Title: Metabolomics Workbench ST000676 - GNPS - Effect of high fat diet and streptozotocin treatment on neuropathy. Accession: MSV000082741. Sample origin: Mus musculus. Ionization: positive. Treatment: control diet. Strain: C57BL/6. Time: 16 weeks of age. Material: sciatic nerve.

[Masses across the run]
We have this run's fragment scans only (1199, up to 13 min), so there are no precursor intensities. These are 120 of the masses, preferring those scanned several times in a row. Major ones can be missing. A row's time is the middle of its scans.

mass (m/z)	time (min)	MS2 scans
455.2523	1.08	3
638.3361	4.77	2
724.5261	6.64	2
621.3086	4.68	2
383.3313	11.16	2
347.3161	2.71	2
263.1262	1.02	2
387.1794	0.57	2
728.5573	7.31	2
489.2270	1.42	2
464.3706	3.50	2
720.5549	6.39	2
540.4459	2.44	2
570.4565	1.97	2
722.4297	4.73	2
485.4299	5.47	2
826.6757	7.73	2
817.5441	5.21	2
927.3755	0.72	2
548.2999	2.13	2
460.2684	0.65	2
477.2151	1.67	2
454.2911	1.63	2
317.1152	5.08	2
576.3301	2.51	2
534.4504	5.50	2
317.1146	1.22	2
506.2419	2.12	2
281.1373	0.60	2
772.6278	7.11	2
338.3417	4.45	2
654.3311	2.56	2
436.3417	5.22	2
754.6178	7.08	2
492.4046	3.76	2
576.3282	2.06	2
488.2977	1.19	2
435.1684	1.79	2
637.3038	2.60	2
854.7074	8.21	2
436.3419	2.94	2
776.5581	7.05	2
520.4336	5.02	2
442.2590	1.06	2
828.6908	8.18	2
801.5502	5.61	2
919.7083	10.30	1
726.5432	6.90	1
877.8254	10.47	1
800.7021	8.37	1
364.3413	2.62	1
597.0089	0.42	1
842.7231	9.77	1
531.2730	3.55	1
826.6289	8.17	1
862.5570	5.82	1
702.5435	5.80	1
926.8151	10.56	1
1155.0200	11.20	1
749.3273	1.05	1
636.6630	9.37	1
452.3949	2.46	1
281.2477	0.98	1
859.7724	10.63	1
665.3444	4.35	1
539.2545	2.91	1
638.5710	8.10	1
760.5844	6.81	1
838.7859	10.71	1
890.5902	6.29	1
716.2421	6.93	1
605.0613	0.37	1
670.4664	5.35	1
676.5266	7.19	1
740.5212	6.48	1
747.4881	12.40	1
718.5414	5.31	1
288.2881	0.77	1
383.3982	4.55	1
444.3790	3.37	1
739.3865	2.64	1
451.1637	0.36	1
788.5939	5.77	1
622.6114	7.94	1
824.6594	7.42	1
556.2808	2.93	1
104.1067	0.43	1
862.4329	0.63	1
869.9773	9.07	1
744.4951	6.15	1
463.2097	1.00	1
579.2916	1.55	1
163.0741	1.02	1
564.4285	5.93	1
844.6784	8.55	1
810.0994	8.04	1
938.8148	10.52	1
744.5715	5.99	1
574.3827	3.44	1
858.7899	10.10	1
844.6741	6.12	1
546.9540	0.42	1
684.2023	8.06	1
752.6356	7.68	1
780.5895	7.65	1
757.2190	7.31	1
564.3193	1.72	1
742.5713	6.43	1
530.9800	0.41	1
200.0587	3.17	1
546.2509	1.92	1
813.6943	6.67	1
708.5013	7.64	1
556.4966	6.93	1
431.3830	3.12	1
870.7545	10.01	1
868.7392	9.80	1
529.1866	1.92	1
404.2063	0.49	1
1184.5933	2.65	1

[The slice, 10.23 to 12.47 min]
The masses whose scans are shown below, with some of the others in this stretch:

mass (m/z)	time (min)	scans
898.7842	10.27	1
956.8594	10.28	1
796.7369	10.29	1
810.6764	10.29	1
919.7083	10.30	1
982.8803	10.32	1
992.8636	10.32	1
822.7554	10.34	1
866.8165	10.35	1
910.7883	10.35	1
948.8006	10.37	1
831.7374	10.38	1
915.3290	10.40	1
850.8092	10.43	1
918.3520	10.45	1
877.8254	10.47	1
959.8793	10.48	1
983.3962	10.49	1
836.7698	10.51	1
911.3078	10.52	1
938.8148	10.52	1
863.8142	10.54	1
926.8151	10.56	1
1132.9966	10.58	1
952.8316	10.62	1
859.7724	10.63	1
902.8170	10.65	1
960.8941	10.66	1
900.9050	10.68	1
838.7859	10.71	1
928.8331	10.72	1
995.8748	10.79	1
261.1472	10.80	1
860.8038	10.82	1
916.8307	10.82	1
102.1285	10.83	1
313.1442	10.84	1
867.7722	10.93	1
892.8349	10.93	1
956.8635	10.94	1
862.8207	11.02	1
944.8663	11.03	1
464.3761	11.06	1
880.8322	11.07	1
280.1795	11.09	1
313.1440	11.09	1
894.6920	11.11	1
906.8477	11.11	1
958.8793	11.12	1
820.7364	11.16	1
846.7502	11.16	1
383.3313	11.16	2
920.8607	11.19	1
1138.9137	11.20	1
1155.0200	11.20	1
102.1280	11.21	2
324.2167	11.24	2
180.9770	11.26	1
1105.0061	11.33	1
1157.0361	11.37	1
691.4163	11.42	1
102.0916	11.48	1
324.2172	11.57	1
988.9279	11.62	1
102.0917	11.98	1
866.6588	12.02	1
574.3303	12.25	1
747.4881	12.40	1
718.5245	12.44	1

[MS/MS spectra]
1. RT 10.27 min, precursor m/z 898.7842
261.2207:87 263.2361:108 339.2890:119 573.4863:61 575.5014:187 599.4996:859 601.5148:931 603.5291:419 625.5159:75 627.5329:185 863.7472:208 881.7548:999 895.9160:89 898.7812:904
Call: Peaks explained: 881.7548 C57H101O6+, 601.5148 C39H69O4+. [M+NH4]+ of TG 54:5, C57H100O6 (rule-based lipid annotation).

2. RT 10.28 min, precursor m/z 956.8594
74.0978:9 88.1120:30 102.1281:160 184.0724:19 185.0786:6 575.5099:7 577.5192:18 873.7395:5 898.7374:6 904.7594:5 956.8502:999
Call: By mass alone: 102.1281 C6H16N+, 88.1120 C5H14N+. No formula scored well. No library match.

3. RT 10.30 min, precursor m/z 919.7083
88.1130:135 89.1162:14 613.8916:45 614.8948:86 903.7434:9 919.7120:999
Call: Appears at about the same time as scan 1, and the two masses fit one molecule, C57H100O6, as [M+NH4]+ there and [M+K]+ here. So this ion is probably C57H100KO6+.

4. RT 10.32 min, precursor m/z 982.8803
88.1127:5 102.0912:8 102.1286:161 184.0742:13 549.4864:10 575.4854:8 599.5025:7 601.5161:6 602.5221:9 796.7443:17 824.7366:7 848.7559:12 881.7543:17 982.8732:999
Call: Best ion formula, uncertain: C63H116NO6+.

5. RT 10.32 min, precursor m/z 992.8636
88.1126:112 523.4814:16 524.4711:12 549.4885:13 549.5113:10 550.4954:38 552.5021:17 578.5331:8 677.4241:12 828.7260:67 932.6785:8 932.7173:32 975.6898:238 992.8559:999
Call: Assigned product ions: 550.4954 C38H64NO+, 549.4885 C35H65O4+, 88.1126 C5H14N+. Best ion formula, uncertain: C64H114NO6+.

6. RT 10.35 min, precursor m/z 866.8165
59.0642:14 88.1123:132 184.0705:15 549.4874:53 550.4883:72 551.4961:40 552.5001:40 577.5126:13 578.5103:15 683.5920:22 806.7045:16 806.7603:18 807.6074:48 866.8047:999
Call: Best ion formula, uncertain: C54H108NO6+.

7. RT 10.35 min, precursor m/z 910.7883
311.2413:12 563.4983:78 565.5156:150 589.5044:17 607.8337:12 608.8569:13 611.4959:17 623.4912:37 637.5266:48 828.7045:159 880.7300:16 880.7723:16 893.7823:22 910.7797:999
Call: Assigned product ions: 880.7723 C57H102NO5+, 828.7045 C52H94NO6+, 565.5156 C36H69O4+. Ion formula C58H104NO6+; adduct and structure open. (p = 1.00) Likely class: Glycerolipids.

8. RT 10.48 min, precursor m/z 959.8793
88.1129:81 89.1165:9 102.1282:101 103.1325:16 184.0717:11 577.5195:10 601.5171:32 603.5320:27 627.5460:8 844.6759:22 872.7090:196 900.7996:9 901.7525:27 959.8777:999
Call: Best ion formula, uncertain: C61H116NO6+. The selected precursor is its M+1 isotope peak.

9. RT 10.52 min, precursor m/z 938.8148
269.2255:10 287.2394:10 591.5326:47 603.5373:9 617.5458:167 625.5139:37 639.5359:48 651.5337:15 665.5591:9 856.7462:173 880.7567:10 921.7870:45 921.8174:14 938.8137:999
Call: triacylglycerol; TG 57:6; C60H104O6; [M+NH4]+. Sum composition; the individual chains are not resolved.

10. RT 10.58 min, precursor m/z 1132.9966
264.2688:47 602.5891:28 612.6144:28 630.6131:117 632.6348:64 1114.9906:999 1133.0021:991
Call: Probably HexCer 64:3;O3, C70H133NO9, as [M+H]+. (p = 0.80)

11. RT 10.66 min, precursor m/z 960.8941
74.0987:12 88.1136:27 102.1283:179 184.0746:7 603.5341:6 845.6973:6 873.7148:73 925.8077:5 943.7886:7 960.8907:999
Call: Best ion formula, uncertain: C61H118NO6+. A better scan would help confirm this. (p = 0.82)

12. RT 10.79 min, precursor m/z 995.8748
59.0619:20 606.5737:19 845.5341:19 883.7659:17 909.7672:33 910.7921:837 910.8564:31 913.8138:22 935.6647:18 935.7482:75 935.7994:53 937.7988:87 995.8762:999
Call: Best ion formula, uncertain: C63H115N2O6+. This ion alone may not settle the call. (p = 0.84)

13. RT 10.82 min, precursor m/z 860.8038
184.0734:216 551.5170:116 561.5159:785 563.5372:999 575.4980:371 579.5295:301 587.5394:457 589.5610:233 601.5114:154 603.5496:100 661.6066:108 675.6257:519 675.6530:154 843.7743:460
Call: Neutral losses: NH3 to 843.7743. Best ion formula, uncertain: C55H106NO5+.

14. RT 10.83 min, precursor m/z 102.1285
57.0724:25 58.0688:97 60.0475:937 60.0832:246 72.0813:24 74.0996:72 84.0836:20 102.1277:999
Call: Best ion formula, uncertain: C6H16N+.

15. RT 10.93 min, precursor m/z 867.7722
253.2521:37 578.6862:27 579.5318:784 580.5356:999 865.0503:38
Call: Best ion formula, uncertain: C55H104NaO5+. This ion alone may not settle the call.

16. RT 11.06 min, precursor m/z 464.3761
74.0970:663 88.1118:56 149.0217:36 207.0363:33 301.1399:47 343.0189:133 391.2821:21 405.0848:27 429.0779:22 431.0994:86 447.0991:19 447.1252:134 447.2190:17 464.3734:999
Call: Best ion formula, uncertain: C28H50NO4+. A better scan would help confirm this. (p = 0.64)

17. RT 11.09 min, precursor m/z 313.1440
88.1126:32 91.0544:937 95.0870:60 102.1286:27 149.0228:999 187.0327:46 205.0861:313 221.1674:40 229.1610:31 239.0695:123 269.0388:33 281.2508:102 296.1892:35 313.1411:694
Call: [M+H]+ of C19H20O4; probably Benzyl butyl phthalate, CCCCOC(=O)c1ccccc1C(=O)OCc1ccccc1 or a near isomer. (p = 0.80). Likely class: Benzene and substituted derivatives.
Structure candidates for C19H20O4 [M+H]+, most likely first:
  Benzyl butyl phthalate, CCCCOC(=O)c1ccccc1C(=O)OCc1ccccc1: 44%
  none of these: 56%

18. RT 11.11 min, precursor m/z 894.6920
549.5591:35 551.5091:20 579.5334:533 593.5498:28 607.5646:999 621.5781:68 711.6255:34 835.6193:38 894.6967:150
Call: Probably PC 42:1, C50H98NO8P, as [M+Na]+. (p = 0.73)

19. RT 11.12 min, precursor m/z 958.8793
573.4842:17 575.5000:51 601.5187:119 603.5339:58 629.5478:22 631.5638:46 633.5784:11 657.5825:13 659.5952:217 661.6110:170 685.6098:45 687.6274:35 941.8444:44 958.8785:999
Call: Ion formula C61H116NO6+; adduct and structure open. (p = 1.00) Likely class: Glycerolipids.

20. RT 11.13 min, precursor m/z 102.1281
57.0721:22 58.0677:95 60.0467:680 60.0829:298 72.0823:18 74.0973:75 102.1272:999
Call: Neutral losses: C2H4 to 74.0973. Best ion formula, uncertain: C6H16N+. Possibly formed in the source.

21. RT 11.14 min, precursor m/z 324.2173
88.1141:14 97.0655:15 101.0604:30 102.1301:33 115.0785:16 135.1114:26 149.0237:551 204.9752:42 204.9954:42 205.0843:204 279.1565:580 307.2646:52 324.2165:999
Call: Best ion formula, uncertain: C18H30NO4+. The call may need more than this one scan.

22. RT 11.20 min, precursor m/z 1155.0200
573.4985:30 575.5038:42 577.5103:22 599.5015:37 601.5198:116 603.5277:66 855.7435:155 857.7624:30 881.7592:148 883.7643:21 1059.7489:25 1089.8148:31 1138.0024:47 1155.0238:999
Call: Assigned product ions: 881.7592 C57H101O6+, 855.7435 C55H99O6+. [M+NH4]+ of C73H132O8; a weak lead is CCCCCC=CCC=CCCCCCCCC(=O)OCC(COC(=O)CCCCCCCC=CCC=CCCCCC)OC(=O)CCCCCC(CCCCCCCCCCC)OC(=O)CCCCCCCCCCCCCCC or something close to it.

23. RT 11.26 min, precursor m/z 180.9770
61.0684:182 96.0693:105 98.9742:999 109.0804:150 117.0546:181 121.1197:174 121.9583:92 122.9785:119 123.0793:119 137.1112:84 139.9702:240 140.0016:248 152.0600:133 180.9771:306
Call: Likely inorganic or metal-containing ion. A better scan would help confirm this. (p = 0.71)

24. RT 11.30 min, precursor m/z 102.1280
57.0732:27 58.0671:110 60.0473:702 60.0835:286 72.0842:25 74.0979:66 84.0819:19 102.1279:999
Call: Best ion formula, uncertain: C6H16N+.

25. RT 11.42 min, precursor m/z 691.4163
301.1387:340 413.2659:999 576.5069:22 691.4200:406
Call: Best ion formula, uncertain: C40H60NaO8+. (p = 0.64)

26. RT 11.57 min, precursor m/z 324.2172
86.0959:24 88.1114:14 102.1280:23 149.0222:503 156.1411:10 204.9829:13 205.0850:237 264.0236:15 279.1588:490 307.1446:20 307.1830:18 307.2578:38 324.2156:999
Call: Neutral losses: C2H7N to 279.1588. Ion formula C18H30NO4+; adduct and structure open. A better scan would help confirm this. (p = 0.96)

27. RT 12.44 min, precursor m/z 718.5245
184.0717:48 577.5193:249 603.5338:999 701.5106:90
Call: Formula candidates: C42H72NO8+, score 0.29. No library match.

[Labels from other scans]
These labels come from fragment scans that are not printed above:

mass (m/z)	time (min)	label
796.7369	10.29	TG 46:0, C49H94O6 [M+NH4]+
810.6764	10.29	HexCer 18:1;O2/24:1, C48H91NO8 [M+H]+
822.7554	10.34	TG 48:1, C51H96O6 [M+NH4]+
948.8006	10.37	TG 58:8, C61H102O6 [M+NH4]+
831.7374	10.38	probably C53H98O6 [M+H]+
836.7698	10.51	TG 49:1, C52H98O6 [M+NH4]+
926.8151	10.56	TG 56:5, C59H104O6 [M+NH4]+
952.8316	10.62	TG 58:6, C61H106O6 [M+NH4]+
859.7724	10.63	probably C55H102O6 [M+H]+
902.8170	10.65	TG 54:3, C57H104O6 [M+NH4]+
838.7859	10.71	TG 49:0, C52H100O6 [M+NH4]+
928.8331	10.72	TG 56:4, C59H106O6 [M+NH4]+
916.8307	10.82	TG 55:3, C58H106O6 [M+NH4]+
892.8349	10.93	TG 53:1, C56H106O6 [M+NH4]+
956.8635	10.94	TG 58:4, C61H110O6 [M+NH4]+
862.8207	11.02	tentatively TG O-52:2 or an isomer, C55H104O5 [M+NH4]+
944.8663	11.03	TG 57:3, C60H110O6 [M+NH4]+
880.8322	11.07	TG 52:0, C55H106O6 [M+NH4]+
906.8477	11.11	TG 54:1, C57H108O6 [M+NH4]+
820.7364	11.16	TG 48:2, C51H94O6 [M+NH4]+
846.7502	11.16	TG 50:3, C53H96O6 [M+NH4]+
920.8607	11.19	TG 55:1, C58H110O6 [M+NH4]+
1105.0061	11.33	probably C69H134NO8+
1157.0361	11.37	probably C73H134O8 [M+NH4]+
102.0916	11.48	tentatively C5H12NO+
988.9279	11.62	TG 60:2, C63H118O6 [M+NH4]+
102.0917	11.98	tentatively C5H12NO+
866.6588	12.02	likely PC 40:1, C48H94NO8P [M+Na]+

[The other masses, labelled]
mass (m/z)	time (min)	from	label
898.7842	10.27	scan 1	TG 54:5, C57H100O6 [M+NH4]+
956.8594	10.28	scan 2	no label
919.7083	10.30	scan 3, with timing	probably [M+K]+ of the molecule that gives 898.7842 (TG 54:5)
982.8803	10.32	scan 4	tentatively C63H116NO6+
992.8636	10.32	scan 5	tentatively C64H114NO6+
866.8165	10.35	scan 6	tentatively C54H108NO6+
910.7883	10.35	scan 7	C58H104NO6+
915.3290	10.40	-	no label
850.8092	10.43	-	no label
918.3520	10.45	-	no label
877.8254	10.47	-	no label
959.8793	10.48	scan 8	perhaps an isotope peak of C61H116NO6+
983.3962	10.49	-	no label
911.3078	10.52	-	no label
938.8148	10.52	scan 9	TG 57:6, C60H104O6 [M+NH4]+
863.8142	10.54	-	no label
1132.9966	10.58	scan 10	likely HexCer 64:3;O3, C70H133NO9 [M+H]+
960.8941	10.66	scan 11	tentatively C61H118NO6+
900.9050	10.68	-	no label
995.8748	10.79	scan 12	tentatively C63H115N2O6+
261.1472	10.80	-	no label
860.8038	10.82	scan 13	tentatively C55H106NO5+
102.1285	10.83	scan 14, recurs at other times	tentatively C6H16N+ (perhaps background, or a peak's tail)
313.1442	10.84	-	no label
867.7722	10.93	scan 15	tentatively C55H104NaO5+
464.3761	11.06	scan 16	tentatively C28H50NO4+
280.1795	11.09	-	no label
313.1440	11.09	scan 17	likely Benzyl butyl phthalate or an isomer, C19H20O4 [M+H]+, usually a lab contaminant
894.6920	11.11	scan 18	likely PC 42:1, C50H98NO8P [M+Na]+
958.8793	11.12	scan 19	C61H116NO6+
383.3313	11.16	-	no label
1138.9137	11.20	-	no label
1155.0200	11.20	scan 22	tentatively CCCCCC=CCC=CCCCCCCCC(=O)OCC(COC(=O)CCCCCCCC=CCC=CCCCCC)OC(=O)CCCCCC(CCCCCCCCCCC)OC(=O)CCCCCCCCCCCCCCC or an isomer, C73H132O8 [M+NH4]+
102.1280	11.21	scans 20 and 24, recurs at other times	tentatively C6H16N+ (perhaps background, or a peak's tail)
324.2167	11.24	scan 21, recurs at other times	tentatively C18H30NO4+ (perhaps background, or a peak's tail)
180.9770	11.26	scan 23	probably an inorganic or metal-containing ion
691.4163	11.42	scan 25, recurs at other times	tentatively C40H60NaO8+ (perhaps background, or a peak's tail)
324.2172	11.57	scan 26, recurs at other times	probably C18H30NO4+ (perhaps background, or a peak's tail)
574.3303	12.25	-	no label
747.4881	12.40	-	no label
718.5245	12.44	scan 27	no label

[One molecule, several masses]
- At 10.27 min, 2 masses probably come from one molecule, TG 54:5 (C57H100O6): 898.7842 [M+NH4]+ and 919.7083 [M+K]+.